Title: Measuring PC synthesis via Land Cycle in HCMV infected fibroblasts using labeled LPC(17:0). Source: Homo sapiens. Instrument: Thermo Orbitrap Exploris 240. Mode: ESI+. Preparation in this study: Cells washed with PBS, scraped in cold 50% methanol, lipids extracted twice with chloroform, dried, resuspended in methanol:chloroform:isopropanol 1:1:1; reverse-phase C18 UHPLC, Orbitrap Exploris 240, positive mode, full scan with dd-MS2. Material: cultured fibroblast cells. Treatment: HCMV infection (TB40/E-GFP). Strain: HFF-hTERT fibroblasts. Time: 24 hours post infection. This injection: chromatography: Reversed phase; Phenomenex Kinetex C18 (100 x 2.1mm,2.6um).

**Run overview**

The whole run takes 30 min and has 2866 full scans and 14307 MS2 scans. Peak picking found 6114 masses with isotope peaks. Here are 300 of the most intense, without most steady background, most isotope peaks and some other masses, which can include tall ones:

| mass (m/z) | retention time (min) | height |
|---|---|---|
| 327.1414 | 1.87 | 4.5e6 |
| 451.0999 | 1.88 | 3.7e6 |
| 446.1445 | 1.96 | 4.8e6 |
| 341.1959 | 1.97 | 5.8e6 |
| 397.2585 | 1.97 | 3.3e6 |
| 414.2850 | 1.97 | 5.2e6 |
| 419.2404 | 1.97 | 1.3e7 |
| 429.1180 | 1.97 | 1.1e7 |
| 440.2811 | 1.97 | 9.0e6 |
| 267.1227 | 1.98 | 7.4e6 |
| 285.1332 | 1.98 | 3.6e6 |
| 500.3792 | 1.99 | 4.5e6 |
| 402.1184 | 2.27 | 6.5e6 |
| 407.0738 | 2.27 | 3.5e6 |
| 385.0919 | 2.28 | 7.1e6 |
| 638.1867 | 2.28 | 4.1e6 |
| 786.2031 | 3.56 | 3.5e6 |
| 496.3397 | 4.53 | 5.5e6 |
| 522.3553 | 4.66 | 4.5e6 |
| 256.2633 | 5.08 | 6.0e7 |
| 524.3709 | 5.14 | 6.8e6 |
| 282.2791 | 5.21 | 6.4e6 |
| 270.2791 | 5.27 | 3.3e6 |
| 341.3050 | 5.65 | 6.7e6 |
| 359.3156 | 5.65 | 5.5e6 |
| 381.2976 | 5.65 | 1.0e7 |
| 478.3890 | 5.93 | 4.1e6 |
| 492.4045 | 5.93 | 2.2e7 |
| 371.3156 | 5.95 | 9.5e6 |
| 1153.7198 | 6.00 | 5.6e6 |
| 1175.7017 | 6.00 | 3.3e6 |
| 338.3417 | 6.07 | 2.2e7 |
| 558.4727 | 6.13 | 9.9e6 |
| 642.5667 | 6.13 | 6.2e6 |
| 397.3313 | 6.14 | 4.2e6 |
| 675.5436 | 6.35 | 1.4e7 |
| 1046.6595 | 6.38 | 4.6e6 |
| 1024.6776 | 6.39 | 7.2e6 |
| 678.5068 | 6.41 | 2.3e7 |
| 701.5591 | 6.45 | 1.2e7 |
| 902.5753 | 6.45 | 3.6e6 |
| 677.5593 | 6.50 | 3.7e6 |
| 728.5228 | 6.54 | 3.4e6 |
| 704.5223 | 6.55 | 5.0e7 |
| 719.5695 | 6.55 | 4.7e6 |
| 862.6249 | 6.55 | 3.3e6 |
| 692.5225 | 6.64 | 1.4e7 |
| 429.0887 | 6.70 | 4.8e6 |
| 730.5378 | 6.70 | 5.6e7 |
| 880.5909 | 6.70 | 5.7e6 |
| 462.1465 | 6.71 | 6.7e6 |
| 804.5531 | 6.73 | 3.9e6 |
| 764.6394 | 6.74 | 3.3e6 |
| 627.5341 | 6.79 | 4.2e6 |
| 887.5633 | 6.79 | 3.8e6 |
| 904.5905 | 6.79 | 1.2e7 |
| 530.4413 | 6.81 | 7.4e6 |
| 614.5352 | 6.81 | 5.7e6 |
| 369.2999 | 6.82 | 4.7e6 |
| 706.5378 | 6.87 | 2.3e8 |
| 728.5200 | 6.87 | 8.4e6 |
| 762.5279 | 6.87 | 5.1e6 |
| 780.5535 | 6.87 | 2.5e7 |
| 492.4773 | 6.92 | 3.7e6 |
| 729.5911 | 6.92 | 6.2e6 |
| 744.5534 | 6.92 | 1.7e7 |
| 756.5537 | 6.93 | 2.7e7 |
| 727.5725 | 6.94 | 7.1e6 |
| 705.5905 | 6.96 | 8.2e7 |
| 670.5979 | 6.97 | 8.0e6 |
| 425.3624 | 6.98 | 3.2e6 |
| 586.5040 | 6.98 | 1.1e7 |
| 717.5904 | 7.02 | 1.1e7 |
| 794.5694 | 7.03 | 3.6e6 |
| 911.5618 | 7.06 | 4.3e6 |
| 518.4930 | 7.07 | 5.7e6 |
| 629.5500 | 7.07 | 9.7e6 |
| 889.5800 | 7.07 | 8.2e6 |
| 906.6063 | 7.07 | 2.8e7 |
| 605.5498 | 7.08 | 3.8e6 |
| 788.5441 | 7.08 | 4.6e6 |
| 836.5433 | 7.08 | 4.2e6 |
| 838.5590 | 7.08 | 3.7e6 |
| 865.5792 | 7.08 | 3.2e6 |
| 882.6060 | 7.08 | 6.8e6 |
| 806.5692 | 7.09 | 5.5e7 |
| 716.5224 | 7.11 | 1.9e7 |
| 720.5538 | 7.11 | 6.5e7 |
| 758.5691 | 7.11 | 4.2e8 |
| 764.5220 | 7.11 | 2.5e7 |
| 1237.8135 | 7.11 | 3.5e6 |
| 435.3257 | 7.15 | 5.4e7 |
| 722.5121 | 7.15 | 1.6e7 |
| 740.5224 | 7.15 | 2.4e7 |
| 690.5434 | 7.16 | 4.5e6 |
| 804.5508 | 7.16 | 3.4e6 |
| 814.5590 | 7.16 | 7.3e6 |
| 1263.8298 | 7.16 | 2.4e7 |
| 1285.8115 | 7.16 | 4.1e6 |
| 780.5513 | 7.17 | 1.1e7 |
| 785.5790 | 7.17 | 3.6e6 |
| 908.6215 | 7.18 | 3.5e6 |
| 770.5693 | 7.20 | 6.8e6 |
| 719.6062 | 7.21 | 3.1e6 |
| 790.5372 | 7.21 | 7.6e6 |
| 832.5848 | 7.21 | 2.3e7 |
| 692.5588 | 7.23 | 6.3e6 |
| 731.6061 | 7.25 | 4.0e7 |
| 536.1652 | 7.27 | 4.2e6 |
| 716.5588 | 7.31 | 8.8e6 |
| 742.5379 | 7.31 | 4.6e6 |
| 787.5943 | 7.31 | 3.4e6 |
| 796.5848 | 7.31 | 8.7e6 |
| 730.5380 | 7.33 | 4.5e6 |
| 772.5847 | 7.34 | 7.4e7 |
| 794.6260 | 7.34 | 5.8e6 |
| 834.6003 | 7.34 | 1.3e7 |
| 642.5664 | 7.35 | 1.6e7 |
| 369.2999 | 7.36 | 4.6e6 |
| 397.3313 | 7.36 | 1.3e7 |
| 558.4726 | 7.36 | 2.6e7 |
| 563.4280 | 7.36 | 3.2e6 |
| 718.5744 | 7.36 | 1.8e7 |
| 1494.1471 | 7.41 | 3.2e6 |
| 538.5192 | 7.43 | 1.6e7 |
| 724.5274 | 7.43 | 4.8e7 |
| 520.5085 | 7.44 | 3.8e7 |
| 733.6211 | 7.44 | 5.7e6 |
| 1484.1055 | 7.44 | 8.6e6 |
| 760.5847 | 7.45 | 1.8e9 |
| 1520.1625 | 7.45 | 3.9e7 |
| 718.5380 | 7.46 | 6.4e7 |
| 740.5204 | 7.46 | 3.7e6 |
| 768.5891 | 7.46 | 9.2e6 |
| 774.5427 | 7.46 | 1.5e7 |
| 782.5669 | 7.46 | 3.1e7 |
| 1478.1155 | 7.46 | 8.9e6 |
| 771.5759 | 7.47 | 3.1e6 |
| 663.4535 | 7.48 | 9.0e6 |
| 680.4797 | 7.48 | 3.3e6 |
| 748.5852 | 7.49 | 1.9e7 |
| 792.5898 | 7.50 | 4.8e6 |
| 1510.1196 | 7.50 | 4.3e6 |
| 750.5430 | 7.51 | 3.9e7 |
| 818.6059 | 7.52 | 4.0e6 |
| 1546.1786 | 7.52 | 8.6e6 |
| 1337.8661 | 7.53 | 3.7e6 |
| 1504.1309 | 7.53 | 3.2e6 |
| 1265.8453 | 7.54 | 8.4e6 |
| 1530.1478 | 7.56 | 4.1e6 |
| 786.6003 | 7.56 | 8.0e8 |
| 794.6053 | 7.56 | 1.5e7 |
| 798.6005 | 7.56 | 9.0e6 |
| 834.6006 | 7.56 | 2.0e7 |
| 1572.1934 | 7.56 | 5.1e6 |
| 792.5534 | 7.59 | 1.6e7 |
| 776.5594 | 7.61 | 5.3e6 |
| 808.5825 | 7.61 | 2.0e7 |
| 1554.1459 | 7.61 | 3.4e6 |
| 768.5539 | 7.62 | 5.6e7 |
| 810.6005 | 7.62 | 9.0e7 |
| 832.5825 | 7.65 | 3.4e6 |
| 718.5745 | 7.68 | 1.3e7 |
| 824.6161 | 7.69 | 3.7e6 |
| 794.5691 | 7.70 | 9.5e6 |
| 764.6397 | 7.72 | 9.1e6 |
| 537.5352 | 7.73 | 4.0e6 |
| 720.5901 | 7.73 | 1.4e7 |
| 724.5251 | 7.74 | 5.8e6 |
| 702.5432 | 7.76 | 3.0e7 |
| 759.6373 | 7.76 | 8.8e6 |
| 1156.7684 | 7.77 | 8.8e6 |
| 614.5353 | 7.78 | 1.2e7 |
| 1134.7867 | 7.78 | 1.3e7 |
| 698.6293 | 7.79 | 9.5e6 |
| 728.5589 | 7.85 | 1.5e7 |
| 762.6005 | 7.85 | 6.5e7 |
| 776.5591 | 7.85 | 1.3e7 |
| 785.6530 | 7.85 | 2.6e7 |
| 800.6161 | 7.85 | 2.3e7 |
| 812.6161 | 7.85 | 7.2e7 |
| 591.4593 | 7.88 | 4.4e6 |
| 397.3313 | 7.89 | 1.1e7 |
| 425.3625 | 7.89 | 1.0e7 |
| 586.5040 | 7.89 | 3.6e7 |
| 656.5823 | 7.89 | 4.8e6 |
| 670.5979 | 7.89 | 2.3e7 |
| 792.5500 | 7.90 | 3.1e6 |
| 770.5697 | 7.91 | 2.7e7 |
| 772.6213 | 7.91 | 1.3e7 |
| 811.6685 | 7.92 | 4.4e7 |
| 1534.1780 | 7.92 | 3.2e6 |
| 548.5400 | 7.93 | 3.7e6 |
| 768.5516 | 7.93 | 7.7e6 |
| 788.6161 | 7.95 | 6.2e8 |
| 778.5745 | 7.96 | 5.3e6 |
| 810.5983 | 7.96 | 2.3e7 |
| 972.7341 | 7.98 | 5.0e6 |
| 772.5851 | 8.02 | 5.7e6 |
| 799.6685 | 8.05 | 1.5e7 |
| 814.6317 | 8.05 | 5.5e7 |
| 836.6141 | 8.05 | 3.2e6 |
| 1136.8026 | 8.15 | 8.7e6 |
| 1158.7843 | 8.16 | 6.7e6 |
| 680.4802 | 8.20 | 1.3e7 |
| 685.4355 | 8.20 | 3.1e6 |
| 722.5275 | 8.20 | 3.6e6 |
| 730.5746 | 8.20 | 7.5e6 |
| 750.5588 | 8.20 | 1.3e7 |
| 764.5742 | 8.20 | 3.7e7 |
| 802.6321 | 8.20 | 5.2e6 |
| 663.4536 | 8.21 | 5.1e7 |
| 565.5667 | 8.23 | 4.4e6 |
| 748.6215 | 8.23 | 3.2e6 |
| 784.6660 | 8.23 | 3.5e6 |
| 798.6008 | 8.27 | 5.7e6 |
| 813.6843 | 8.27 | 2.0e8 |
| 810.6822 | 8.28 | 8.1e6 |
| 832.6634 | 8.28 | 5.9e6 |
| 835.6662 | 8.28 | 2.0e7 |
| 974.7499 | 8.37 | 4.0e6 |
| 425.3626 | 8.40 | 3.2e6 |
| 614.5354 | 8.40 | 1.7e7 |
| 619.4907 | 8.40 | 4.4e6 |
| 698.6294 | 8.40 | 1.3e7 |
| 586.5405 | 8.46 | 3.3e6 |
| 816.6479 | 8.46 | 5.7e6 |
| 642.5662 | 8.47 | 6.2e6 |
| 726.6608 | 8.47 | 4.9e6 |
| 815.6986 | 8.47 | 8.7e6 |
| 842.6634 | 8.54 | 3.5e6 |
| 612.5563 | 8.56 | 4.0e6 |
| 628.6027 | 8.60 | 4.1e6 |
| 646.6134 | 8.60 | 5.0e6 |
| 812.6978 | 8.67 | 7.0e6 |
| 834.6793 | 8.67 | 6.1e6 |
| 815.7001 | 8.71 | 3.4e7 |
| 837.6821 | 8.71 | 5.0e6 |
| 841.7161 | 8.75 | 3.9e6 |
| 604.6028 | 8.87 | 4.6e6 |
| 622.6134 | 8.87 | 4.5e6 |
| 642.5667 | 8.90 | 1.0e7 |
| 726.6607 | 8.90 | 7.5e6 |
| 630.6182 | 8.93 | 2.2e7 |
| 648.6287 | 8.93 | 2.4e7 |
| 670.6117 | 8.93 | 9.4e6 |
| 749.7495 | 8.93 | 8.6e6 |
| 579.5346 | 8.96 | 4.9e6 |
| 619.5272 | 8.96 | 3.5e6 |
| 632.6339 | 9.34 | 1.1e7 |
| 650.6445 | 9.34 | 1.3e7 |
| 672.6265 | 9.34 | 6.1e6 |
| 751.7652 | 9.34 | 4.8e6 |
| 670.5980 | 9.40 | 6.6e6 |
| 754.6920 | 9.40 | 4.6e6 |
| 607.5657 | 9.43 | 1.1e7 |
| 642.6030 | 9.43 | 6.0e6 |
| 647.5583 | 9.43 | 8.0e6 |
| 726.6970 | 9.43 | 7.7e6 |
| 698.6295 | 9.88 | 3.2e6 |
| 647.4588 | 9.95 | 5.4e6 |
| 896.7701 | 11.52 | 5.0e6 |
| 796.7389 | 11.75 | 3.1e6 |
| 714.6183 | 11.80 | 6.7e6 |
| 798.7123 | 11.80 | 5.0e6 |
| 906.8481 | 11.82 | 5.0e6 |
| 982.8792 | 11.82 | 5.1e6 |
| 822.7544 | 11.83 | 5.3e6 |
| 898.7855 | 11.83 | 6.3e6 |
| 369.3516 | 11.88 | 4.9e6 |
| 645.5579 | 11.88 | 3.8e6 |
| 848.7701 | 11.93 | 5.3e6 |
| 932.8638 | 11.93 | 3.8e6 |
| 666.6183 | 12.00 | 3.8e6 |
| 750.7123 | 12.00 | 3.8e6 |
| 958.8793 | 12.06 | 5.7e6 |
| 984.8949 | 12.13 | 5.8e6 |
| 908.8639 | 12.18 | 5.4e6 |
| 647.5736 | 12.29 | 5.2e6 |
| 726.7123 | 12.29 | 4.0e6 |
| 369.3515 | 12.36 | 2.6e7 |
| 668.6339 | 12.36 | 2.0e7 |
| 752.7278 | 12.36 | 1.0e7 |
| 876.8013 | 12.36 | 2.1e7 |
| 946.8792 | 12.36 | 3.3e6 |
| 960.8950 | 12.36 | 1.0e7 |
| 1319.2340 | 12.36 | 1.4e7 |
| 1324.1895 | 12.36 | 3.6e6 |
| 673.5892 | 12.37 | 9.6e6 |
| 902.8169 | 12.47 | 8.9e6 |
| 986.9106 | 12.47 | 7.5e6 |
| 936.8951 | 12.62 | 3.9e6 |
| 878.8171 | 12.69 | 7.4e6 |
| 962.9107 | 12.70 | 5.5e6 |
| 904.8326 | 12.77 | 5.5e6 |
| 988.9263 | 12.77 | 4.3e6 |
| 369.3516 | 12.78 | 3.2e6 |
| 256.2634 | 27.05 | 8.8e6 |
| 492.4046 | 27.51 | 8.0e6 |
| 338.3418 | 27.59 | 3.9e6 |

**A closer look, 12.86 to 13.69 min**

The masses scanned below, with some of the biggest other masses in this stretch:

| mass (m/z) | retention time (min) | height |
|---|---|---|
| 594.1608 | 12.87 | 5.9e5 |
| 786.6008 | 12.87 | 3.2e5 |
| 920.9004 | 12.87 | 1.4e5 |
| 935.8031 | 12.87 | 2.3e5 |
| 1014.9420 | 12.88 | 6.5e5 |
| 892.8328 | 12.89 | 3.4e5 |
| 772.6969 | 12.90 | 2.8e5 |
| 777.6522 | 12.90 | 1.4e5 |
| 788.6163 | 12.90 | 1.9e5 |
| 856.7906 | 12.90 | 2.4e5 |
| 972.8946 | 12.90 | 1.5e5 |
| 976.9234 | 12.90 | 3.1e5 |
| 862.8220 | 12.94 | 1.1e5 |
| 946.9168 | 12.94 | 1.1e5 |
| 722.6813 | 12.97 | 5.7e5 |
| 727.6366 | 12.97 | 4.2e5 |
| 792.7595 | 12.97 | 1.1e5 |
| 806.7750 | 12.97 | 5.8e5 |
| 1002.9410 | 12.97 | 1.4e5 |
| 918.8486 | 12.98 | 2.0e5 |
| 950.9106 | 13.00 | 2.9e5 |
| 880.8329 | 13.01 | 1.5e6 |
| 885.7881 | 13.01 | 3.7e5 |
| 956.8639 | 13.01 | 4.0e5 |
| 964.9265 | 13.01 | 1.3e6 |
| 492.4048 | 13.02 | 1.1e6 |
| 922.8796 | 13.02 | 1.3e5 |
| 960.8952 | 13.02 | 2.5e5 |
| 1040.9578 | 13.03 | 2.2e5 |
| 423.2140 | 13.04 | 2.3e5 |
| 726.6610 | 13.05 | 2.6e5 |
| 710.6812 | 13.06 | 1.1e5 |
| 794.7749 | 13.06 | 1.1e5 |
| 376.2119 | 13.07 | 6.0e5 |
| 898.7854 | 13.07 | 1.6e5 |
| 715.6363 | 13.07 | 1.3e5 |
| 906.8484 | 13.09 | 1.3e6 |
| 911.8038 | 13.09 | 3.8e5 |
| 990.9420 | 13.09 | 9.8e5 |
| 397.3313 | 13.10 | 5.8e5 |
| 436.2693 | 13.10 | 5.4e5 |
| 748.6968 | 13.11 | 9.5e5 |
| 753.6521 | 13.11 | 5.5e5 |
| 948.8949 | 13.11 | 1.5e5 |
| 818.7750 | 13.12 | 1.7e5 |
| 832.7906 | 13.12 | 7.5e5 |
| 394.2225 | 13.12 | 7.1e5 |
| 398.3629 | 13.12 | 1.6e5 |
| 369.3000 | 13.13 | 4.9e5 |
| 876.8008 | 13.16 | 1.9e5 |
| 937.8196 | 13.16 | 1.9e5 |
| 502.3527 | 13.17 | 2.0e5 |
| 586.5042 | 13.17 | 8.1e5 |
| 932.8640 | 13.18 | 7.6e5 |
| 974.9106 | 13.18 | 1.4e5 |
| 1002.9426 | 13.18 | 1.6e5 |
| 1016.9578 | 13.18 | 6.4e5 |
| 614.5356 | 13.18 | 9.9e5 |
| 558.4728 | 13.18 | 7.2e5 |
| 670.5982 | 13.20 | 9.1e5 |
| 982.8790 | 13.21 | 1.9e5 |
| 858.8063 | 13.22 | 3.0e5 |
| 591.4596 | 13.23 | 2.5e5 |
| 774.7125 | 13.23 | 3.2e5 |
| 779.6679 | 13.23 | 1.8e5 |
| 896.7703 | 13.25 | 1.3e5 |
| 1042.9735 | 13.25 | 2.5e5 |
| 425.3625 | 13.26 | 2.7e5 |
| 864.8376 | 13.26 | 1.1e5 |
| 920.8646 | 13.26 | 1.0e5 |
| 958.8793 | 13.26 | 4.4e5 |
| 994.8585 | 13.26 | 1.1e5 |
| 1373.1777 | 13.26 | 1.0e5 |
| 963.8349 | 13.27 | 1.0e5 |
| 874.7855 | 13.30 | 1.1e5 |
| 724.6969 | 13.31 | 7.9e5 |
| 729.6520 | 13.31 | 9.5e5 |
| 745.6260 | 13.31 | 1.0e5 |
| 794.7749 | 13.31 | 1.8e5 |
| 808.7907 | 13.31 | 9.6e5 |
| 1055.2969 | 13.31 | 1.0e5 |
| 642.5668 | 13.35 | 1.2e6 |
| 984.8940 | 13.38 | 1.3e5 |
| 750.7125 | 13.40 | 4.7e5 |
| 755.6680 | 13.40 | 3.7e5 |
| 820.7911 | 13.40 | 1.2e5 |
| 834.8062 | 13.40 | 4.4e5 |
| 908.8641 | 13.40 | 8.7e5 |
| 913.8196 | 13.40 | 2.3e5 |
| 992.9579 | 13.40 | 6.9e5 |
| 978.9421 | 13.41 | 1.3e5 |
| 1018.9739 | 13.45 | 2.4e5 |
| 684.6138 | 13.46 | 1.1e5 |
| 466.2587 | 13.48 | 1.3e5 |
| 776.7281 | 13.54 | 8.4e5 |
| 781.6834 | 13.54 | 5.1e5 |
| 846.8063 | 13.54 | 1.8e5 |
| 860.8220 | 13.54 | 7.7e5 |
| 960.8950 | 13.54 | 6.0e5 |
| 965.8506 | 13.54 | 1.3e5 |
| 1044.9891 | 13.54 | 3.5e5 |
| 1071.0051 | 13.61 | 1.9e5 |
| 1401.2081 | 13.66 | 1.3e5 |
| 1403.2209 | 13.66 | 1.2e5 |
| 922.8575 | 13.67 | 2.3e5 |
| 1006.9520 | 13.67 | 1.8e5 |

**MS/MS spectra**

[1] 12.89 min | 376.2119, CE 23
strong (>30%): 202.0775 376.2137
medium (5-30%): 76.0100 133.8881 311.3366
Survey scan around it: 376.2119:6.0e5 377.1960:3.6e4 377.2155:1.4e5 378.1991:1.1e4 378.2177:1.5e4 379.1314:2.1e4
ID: Ion formula probably C21H30NO5+.

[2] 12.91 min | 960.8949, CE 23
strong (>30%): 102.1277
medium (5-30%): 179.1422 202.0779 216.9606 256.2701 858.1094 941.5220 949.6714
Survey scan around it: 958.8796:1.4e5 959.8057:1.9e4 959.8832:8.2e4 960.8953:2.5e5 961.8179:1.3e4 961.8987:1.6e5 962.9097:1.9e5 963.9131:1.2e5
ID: Ion formula probably C61H118NO6+.
Annotated peaks: 179.1422 C12H19O+

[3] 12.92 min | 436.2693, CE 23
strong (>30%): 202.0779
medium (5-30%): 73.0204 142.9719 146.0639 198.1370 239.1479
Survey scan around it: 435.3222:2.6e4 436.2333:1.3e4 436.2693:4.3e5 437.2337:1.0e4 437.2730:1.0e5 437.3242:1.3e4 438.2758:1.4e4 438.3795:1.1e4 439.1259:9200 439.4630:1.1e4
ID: Ion formula probably C24H38NO6+. This scan alone may not settle the call.
Annotated peaks: 239.1479 C10H23O6+ (C14H15N lost)

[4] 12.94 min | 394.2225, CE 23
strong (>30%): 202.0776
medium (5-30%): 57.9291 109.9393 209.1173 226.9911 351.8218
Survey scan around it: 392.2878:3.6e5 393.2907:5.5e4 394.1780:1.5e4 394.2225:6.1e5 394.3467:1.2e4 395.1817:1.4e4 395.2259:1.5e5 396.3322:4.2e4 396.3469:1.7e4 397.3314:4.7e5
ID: Ion formula probably C21H32NO6+. This scan alone may not settle the call.
Annotated peaks: 209.1173 C12H17O3+ (C9H15NO3 lost)

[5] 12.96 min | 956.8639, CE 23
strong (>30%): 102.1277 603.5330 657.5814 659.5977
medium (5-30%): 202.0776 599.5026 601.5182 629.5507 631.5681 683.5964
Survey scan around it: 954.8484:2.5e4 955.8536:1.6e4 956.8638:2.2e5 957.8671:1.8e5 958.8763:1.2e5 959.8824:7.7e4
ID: Ion formula C61H114NO6+; adduct and structure open.
Annotated peaks: 683.5964 C45H79O4+; 659.5977 C43H79O4+; 657.5814 C43H77O4+; 629.5507 C41H73O4+; 603.5330 C39H71O4+; 601.5182 C39H69O4+; 599.5026 C39H67O4+

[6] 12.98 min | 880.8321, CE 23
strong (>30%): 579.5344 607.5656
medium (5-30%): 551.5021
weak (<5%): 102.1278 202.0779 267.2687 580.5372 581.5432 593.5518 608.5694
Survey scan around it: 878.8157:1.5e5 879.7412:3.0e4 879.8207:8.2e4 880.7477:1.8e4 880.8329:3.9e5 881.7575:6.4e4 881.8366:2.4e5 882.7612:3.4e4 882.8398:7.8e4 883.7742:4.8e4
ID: Level 3: TG 52:0 | C55H106O6 | [M+NH4]+.
Annotated peaks: 607.5656 C39H75O4+; 579.5344 C37H71O4+; 551.5021 C35H67O4+

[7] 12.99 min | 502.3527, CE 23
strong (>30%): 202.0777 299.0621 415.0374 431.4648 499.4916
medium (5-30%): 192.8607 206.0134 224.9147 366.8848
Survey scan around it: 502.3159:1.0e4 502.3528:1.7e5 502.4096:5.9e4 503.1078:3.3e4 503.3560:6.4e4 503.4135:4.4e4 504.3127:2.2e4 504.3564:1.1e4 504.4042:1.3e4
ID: Likely siloxane background ion. This scan alone may not settle the call.

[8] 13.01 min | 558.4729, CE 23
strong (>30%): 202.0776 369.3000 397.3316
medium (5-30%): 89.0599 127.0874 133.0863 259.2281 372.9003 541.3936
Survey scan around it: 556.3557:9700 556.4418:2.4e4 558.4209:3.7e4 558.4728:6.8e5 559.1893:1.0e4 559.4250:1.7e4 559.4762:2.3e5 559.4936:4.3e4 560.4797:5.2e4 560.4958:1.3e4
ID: Ion formula probably C32H64NO6+.
Annotated peaks: 397.3316 C24H45O4+ (C8H19NO2 lost); 369.3000 C22H41O4+ (C10H23NO2 lost)

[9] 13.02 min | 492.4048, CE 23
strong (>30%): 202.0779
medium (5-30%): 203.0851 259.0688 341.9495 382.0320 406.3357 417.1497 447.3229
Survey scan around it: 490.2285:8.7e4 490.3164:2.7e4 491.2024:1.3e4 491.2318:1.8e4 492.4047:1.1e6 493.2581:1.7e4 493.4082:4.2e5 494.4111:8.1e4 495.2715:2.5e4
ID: Ion formula probably C30H54NO4+. This scan alone may not settle the call.

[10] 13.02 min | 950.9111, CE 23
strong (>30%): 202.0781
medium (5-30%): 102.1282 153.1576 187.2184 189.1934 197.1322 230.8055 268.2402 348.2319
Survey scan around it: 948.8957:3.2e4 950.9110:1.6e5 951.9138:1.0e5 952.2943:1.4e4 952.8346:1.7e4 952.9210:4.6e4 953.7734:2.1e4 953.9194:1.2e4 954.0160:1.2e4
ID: Ion formula probably C60H120NO6+.

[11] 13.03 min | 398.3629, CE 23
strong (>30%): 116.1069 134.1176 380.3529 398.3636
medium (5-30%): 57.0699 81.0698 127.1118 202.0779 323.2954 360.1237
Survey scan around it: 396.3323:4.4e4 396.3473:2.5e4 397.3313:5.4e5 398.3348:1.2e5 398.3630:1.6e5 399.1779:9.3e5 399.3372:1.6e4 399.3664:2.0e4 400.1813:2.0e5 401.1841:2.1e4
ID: Tentatively the lipid FA 18:1 amide of diisopropanolamine (C24H47NO3, [M+H]+).
Annotated peaks: 398.3636 C24H48NO3+ precursor; 380.3529 C24H46NO2+ (H2O lost); 134.1176 C6H16NO2+; 127.1118 C8H15O+; 116.1069 C6H14NO+; 81.0698 C6H9+; 57.0699 C4H9+

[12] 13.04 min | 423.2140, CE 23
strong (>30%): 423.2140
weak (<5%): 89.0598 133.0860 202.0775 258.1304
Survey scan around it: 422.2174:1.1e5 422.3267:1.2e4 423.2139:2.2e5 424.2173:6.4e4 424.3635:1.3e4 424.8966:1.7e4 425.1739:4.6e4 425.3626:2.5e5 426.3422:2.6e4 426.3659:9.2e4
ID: Ion formula probably C24H32NaO5+. Another ion of the same compound would help confirm this.

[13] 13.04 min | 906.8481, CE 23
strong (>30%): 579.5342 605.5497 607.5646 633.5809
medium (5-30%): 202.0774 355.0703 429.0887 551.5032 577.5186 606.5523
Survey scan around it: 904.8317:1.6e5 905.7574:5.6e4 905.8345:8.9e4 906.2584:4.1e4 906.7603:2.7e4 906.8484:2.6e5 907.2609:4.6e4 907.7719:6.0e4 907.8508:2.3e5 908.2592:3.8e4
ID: Lipid: TG 54:1 (C57H108O6, [M+NH4]+). Sum composition; the individual chains are not resolved.
Annotated peaks: 633.5809 C41H77O4+; 607.5646 C39H75O4+; 605.5497 C39H73O4+; 579.5342 C37H71O4+; 577.5186 C37H69O4+; 551.5032 C35H67O4+

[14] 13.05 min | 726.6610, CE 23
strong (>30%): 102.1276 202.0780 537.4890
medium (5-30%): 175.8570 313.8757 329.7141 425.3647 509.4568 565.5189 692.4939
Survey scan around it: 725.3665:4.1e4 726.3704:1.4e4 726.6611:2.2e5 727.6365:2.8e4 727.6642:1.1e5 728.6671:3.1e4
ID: Ion formula C44H88NO6+; adduct and structure open.
Annotated peaks: 565.5189 C36H69O4+ (C8H19NO2 lost); 537.4890 C34H65O4+ (C10H23NO2 lost); 509.4568 C32H61O4+

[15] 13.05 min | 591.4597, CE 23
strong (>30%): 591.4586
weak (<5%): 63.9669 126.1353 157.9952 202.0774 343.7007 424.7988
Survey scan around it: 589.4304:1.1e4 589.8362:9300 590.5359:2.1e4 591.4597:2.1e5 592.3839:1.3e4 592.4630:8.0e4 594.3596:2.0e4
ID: Ion formula C34H64NaO6+; adduct and structure open. Another ion of the same compound would help confirm this.

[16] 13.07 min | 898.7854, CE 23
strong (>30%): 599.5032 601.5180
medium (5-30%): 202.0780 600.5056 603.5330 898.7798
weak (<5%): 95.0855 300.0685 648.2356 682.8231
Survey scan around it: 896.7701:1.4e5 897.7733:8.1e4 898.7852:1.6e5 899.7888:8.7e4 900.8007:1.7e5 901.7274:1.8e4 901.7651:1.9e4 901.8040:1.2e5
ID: Likely formula C57H100O6 ([M+NH4]+, ion C57H104NO6+).
Annotated peaks: 898.7798 C57H104NO6+ precursor; 603.5330 C39H71O4+; 601.5180 C39H69O4+; 599.5032 C39H67O4+

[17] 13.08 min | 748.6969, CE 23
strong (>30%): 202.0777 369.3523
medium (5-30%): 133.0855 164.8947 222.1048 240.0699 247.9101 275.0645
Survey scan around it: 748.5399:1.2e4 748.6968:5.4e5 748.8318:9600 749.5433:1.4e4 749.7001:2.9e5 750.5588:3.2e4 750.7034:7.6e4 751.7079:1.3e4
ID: [M+NH4]+ of CE 24:3, C51H86O2 (rule-based lipid annotation).
Annotated peaks: 369.3523 C27H45+; 222.1048 C16H14O+•

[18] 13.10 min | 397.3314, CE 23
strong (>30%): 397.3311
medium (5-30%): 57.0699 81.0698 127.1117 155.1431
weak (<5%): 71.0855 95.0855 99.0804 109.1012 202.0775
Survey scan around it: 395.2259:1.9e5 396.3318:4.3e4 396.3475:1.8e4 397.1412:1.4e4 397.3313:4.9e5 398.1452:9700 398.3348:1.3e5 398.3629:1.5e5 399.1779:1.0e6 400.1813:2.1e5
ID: Ion formula C24H45O4+; adduct and structure open. Likely class: Fatty Acyls.
Annotated peaks: 397.3311 C24H45O4+ precursor; 155.1431 C10H19O+; 127.1117 C8H15O+; 109.1012 C8H13+; 99.0804 C6H11O+; 95.0855 C7H11+; 81.0698 C6H9+; 71.0855 C5H11+; 57.0699 C4H9+

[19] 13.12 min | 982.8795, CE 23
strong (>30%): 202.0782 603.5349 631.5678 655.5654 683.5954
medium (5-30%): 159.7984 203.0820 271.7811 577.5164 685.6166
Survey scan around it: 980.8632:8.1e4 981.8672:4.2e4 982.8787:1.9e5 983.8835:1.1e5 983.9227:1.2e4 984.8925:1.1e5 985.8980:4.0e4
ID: Lipid: TG 60:5 (C63H112O6, [M+NH4]+).
Annotated peaks: 683.5954 C45H79O4+; 655.5654 C43H75O4+; 603.5349 C39H71O4+

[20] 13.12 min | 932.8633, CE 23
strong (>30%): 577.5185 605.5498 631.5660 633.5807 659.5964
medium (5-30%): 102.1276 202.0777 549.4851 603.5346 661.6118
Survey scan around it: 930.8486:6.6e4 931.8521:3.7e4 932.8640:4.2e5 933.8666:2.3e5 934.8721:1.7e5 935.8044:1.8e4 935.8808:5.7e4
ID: Ion formula C59H114NO6+; adduct and structure open.
Annotated peaks: 661.6118 C43H81O4+; 659.5964 C43H79O4+; 633.5807 C41H77O4+; 631.5660 C41H75O4+; 605.5498 C39H73O4+; 603.5346 C39H71O4+; 577.5185 C37H69O4+

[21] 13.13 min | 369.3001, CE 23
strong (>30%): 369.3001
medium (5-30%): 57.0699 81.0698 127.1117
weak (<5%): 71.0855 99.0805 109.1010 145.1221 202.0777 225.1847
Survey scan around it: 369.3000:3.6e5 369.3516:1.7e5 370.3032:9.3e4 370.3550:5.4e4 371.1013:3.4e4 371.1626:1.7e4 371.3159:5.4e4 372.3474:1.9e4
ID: Ion formula C22H41O4+; adduct and structure open.
Annotated peaks: 369.3001 C22H41O4+ precursor; 225.1847 C14H25O2+ (C8H16O2 lost); 145.1221 C8H17O2+; 127.1117 C8H15O+; 109.1010 C8H13+; 99.0805 C6H11O+; 81.0698 C6H9+; 71.0855 C5H11+; 57.0699 C4H9+

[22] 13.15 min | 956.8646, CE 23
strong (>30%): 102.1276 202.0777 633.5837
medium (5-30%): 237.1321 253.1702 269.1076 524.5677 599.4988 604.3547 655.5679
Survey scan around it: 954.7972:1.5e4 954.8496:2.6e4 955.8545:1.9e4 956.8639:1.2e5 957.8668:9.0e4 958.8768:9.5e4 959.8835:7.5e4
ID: Ion formula C61H114NO6+; adduct and structure open. Likely class: Glycerolipids.

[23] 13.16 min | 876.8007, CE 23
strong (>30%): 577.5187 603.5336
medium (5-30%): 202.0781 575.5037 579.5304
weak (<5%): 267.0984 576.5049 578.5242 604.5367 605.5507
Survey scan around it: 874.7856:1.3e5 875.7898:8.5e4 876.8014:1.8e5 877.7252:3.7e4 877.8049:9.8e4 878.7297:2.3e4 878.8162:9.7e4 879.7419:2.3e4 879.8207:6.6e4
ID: triacylglycerol; TG 52:2; C55H102O6; [M+NH4]+.
Annotated peaks: 603.5336 C39H71O4+; 577.5187 C37H69O4+; 575.5037 C37H67O4+

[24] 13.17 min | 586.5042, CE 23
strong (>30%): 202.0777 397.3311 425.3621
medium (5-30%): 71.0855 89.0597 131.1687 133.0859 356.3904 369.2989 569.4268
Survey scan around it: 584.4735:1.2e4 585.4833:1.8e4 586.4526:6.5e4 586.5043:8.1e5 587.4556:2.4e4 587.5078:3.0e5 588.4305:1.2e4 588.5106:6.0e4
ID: Ion formula probably C34H68NO6+.
Annotated peaks: 425.3621 C26H49O4+ (C8H19NO2 lost); 397.3311 C24H45O4+ (C10H23NO2 lost); 369.2989 C22H41O4+; 71.0855 C5H11+

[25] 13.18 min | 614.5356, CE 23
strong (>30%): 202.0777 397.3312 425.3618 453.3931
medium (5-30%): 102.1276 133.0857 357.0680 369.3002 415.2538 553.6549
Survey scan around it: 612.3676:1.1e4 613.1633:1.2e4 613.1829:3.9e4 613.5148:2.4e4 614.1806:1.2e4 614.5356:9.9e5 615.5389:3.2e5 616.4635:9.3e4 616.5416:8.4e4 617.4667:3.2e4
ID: Likely formula C36H68O6 ([M+NH4]+, ion C36H72NO6+). Likely class: Glycerolipids.
Annotated peaks: 453.3931 C28H53O4+ (C8H19NO2 lost); 425.3618 C26H49O4+ (C10H23NO2 lost); 397.3312 C24H45O4+; 369.3002 C22H41O4+

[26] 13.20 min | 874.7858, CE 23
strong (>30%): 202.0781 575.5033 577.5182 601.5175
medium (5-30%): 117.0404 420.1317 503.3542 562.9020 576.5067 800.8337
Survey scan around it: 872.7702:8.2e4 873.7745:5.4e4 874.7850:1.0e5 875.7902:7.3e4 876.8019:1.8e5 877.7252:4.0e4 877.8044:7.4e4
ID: Lipid: TG 52:3 (C55H100O6, [M+NH4]+). Sum composition; the individual chains are not resolved.
Annotated peaks: 601.5175 C39H69O4+; 577.5182 C37H69O4+; 575.5033 C37H67O4+

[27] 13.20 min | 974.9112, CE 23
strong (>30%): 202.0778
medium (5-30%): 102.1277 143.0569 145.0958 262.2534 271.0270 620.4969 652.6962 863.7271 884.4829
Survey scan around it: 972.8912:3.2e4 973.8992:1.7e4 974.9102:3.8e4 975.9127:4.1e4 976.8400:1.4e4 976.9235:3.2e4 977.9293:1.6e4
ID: Ion formula C62H120NO6+; adduct and structure open.

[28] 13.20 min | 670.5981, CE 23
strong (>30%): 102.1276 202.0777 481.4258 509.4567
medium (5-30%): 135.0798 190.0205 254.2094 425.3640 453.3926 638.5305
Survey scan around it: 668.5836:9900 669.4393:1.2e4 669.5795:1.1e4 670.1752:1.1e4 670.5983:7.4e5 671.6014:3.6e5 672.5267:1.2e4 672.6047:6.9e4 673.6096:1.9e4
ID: Ion formula C40H80NO6+; adduct and structure open.
Annotated peaks: 509.4567 C32H61O4+ (C8H19NO2 lost); 481.4258 C30H57O4+ (C10H23NO2 lost); 453.3926 C28H53O4+; 135.0798 C9H11O+

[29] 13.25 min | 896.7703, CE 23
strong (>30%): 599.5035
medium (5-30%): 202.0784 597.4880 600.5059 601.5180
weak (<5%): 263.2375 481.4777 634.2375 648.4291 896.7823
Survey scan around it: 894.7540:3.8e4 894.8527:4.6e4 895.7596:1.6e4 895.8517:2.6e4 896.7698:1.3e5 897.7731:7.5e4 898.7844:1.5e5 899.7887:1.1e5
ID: Level 3: TG 54:6 | C57H98O6 | [M+NH4]+.
Annotated peaks: 601.5180 C39H69O4+; 599.5035 C39H67O4+; 597.4880 C39H65O4+; 481.4777 C35H61+; 263.2375 C18H31O+

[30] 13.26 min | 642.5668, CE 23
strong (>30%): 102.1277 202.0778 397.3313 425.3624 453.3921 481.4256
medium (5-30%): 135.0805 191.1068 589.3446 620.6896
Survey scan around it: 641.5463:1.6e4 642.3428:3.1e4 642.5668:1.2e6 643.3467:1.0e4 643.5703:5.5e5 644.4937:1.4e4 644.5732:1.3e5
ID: Ion formula C38H76NO6+; adduct and structure open.
Annotated peaks: 481.4256 C30H57O4+ (C8H19NO2 lost); 425.3624 C26H49O4+; 397.3313 C24H45O4+; 191.1068 C12H15O2+; 135.0805 C9H11O+

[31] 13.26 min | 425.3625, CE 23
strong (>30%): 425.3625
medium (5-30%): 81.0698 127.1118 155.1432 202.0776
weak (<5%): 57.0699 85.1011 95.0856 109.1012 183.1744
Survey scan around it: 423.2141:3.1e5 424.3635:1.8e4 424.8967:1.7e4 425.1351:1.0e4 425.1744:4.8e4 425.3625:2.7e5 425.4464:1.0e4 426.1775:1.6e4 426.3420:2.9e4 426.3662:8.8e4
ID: Ion formula C26H49O4+; adduct and structure open. May be an in-source fragment.
Annotated peaks: 425.3625 C26H49O4+ precursor; 183.1744 C12H23O+; 155.1432 C10H19O+; 127.1118 C8H15O+; 109.1012 C8H13+; 95.0856 C7H11+; 85.1011 C6H13+; 81.0698 C6H9+; 57.0699 C4H9+

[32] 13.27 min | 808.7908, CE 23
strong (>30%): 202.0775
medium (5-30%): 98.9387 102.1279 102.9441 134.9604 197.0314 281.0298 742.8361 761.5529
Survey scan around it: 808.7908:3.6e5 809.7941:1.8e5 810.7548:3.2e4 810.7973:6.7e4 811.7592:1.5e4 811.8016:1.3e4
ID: Ion formula probably C55H102NO2+.

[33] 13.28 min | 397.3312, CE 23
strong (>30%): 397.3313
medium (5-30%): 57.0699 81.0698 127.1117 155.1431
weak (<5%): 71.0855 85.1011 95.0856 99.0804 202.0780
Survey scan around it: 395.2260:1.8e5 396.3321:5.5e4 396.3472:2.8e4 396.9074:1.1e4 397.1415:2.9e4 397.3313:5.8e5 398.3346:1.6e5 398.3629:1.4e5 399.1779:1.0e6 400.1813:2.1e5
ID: Ion formula C24H45O4+; adduct and structure open. May be an in-source fragment.
Annotated peaks: 397.3313 C24H45O4+ precursor; 155.1431 C10H19O+; 127.1117 C8H15O+; 99.0804 C6H11O+; 95.0856 C7H11+; 85.1011 C6H13+; 81.0698 C6H9+; 71.0855 C5H11+; 57.0699 C4H9+

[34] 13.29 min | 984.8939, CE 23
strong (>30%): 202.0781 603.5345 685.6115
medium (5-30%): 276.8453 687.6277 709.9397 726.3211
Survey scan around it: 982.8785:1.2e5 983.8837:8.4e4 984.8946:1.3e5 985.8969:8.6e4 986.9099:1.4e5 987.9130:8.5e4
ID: Level 3: TG 60:4 | C63H114O6 | [M+NH4]+. Only the total of carbons and double bonds is known.
Annotated peaks: 687.6277 C45H83O4+; 685.6115 C45H81O4+; 603.5345 C39H71O4+

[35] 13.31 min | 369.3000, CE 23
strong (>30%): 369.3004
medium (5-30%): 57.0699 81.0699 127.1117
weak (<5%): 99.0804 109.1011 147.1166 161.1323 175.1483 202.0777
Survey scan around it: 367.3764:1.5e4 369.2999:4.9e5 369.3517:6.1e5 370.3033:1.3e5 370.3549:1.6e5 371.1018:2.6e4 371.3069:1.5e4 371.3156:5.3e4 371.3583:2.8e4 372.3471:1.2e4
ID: Ion formula C22H41O4+; adduct and structure open. May be an in-source fragment.
Annotated peaks: 369.3004 C22H41O4+ precursor; 175.1483 C13H19+; 161.1323 C12H17+; 147.1166 C11H15+; 127.1117 C8H15O+; 109.1011 C8H13+; 99.0804 C6H11O+; 81.0699 C6H9+; 57.0699 C4H9+

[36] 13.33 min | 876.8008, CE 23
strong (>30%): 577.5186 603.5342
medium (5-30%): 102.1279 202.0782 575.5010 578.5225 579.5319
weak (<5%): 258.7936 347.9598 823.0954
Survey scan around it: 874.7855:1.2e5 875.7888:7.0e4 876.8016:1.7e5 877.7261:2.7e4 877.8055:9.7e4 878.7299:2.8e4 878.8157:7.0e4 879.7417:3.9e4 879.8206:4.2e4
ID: Level 3: TG 52:2 | C55H102O6 | [M+NH4]+.
Annotated peaks: 603.5342 C39H71O4+; 577.5186 C37H69O4+; 102.1279 C6H16N+

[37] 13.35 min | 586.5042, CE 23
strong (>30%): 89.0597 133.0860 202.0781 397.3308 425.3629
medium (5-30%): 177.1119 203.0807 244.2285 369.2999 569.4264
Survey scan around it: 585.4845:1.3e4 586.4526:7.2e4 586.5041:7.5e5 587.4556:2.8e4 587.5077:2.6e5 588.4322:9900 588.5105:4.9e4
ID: Ion formula probably C34H68NO6+.
Annotated peaks: 425.3629 C26H49O4+ (C8H19NO2 lost); 397.3308 C24H45O4+ (C10H23NO2 lost); 369.2999 C22H41O4+

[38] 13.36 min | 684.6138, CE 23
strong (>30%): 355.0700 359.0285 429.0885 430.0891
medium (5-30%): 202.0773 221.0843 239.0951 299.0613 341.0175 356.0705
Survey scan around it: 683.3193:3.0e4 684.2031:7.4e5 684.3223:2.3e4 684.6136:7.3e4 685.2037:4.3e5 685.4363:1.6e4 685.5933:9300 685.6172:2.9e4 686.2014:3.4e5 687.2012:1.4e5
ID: Likely siloxane background ion. The spectrum may be mixed.

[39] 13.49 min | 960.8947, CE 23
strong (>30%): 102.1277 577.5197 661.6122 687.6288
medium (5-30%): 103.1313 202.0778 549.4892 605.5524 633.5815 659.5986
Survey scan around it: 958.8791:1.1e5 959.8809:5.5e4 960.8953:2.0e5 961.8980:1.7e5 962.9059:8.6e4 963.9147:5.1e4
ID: Ion formula C61H118NO6+; adduct and structure open. Likely class: Glycerolipids.
Annotated peaks: 687.6288 C45H83O4+; 661.6122 C43H81O4+; 659.5986 C43H79O4+; 633.5815 C41H77O4+; 577.5197 C37H69O4+; 549.4892 C35H65O4+

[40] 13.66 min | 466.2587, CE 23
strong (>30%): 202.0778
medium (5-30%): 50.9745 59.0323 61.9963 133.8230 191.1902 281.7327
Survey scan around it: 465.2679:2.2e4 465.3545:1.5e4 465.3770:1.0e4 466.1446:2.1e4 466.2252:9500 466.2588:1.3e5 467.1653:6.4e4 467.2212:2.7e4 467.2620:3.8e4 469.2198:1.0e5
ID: Ranked ion formulas (unconfirmed): C28H36NO5+ 0.10.

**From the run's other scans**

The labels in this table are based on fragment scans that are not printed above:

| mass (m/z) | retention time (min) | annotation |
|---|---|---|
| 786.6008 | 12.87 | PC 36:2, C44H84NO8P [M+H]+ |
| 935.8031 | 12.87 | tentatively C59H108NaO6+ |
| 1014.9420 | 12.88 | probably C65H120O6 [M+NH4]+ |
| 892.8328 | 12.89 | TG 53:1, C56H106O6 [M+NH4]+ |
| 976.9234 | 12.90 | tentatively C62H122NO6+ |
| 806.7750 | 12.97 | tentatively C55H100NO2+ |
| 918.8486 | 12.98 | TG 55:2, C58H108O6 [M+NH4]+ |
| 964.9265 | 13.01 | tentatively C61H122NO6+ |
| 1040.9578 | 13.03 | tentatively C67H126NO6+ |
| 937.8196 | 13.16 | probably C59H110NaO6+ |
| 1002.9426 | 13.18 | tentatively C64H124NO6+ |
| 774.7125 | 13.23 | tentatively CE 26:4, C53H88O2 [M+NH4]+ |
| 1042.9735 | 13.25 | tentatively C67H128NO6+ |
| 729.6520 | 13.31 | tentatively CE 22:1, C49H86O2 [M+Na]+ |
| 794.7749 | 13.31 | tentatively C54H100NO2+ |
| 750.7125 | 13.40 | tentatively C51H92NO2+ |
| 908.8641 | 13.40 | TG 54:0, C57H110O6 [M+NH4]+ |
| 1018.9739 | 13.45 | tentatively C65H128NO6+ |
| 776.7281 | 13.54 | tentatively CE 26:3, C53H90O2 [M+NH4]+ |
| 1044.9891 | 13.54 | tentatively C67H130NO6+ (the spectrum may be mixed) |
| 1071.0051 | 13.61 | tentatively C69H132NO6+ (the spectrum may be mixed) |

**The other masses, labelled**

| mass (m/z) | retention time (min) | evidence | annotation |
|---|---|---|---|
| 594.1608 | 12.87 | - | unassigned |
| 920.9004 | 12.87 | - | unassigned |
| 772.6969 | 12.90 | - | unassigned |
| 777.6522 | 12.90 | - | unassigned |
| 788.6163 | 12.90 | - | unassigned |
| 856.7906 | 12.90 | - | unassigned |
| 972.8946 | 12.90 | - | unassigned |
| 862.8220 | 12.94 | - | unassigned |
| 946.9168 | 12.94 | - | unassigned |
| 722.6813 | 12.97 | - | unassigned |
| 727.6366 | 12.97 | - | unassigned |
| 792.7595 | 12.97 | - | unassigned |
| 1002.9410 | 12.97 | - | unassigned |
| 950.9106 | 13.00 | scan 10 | tentatively C60H120NO6+ |
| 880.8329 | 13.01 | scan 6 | TG 52:0, C55H106O6 [M+NH4]+ |
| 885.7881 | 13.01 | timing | probably [M+Na]+ of the molecule that gives 880.8329 (TG 52:0) |
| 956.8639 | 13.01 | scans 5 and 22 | C61H114NO6+ |
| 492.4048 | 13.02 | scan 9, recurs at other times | tentatively C30H54NO4+ (perhaps background, or a peak's tail) |
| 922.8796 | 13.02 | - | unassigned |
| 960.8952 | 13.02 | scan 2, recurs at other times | tentatively C61H118NO6+ (perhaps background, or a peak's tail) |
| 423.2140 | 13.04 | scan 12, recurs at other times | tentatively C24H32NaO5+ (perhaps background, or a peak's tail) |
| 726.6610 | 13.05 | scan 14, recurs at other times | C44H88NO6+ (perhaps background, or a peak's tail) |
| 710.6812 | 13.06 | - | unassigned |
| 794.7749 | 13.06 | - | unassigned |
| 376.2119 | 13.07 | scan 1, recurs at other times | tentatively C21H30NO5+ (perhaps background, or a peak's tail) |
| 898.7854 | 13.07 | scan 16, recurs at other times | probably C57H100O6 [M+NH4]+ (perhaps background, or a peak's tail) |
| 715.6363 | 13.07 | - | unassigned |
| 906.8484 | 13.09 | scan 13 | TG 54:1, C57H108O6 [M+NH4]+ |
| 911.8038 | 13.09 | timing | probably [M+Na]+ of the molecule that gives 906.8484 (TG 54:1) |
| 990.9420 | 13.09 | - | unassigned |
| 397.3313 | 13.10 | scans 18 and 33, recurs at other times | C24H45O4+ (perhaps background, or a peak's tail) |
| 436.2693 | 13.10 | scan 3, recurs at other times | tentatively C24H38NO6+ (perhaps background, or a peak's tail) |
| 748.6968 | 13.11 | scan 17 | CE 24:3, C51H86O2 [M+NH4]+ |
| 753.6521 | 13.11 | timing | probably [M+Na]+ of the molecule that gives 748.6968 (CE 24:3) |
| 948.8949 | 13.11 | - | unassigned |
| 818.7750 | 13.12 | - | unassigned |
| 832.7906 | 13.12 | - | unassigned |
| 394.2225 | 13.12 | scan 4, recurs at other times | tentatively C21H32NO6+ (perhaps background, or a peak's tail) |
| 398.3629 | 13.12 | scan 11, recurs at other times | tentatively FA 18:1 amide of diisopropanolamine, C24H47NO3 [M+H]+, usually a lab contaminant (perhaps background, or a peak's tail) |
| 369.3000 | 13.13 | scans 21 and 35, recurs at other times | C22H41O4+ (perhaps background, or a peak's tail) |
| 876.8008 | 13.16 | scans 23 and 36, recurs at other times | TG 52:2, C55H102O6 [M+NH4]+ (perhaps background, or a peak's tail) |
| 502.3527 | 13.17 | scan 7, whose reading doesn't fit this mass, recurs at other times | unassigned (perhaps background, or a peak's tail) |
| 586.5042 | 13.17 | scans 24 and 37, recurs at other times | tentatively C34H68NO6+ (perhaps background, or a peak's tail) |
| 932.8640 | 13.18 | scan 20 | C59H114NO6+ |
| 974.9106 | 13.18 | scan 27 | probably C62H120NO6+ |
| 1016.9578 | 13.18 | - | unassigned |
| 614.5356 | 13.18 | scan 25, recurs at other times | probably C36H68O6 [M+NH4]+ (perhaps background, or a peak's tail) |
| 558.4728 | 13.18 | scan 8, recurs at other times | tentatively C32H64NO6+ (perhaps background, or a peak's tail) |
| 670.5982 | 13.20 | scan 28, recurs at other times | C40H80NO6+ (perhaps background, or a peak's tail) |
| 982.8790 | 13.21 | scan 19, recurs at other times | TG 60:5, C63H112O6 [M+NH4]+ (perhaps background, or a peak's tail) |
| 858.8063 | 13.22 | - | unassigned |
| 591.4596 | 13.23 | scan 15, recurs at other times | probably C34H64NaO6+ (perhaps background, or a peak's tail) |
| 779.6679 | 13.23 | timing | probably [M+Na]+ of the molecule that gives 774.7125 (tentatively CE 26:4) |
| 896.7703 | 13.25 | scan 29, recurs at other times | TG 54:6, C57H98O6 [M+NH4]+ (perhaps background, or a peak's tail) |
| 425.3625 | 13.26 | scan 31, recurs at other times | C26H49O4+ (perhaps background, or a peak's tail) |
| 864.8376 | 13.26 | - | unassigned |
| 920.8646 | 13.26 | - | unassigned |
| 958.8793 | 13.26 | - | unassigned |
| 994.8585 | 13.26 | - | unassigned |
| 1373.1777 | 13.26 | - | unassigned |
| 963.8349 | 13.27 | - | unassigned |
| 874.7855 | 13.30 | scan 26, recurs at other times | TG 52:3, C55H100O6 [M+NH4]+ (perhaps background, or a peak's tail) |
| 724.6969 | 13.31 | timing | probably [M+NH4]+ of the molecule that gives 729.6520 (tentatively CE 22:1) |
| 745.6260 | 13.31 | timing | probably [M+K]+ of the molecule that gives 729.6520 (tentatively CE 22:1) |
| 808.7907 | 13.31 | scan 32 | tentatively C55H102NO2+ |
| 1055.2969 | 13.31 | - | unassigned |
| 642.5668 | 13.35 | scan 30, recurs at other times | C38H76NO6+ (perhaps background, or a peak's tail) |
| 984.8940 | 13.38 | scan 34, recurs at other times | TG 60:4, C63H114O6 [M+NH4]+ (perhaps background, or a peak's tail) |
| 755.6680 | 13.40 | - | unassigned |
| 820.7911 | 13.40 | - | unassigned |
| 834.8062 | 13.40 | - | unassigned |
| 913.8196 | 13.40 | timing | probably [M+Na]+ of the molecule that gives 908.8641 (TG 54:0) |
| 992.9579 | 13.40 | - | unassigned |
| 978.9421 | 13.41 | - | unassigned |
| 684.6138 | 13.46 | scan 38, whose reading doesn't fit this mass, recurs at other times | unassigned (perhaps background, or a peak's tail) |
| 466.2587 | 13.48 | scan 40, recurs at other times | unassigned (perhaps background, or a peak's tail) |
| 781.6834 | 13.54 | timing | probably [M+Na]+ of the molecule that gives 776.7281 (tentatively CE 26:3) |
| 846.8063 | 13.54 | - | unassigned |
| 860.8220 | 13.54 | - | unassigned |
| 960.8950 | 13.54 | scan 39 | C61H118NO6+ |
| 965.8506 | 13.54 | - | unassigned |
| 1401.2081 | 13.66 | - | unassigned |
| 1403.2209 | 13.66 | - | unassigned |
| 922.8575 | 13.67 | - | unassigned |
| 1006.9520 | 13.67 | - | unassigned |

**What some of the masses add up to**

- At 13.01 min, 2 masses probably come from one molecule, TG 52:0 (C55H106O6): 880.8329 [M+NH4]+ and 885.7881 [M+Na]+.
- At 13.09 min, 2 masses probably come from one molecule, TG 54:1 (C57H108O6): 906.8484 [M+NH4]+ and 911.8038 [M+Na]+.
- At 13.11 min, 2 masses probably come from one molecule, CE 24:3 (C51H86O2): 748.6968 [M+NH4]+ and 753.6521 [M+Na]+.
- At 13.23 min, 2 masses probably come from one molecule, tentatively CE 26:4 (C53H88O2): 774.7125 [M+NH4]+ and 779.6679 [M+Na]+.
- At 13.31 min, 3 masses probably come from one molecule, tentatively CE 22:1 (C49H86O2): 729.6520 [M+Na]+, 724.6969 [M+NH4]+ and 745.6260 [M+K]+.
- At 13.40 min, 2 masses probably come from one molecule, TG 54:0 (C57H110O6): 908.8641 [M+NH4]+ and 913.8196 [M+Na]+.
- At 13.54 min, 2 masses probably come from one molecule, tentatively CE 26:3 (C53H90O2): 776.7281 [M+NH4]+ and 781.6834 [M+Na]+.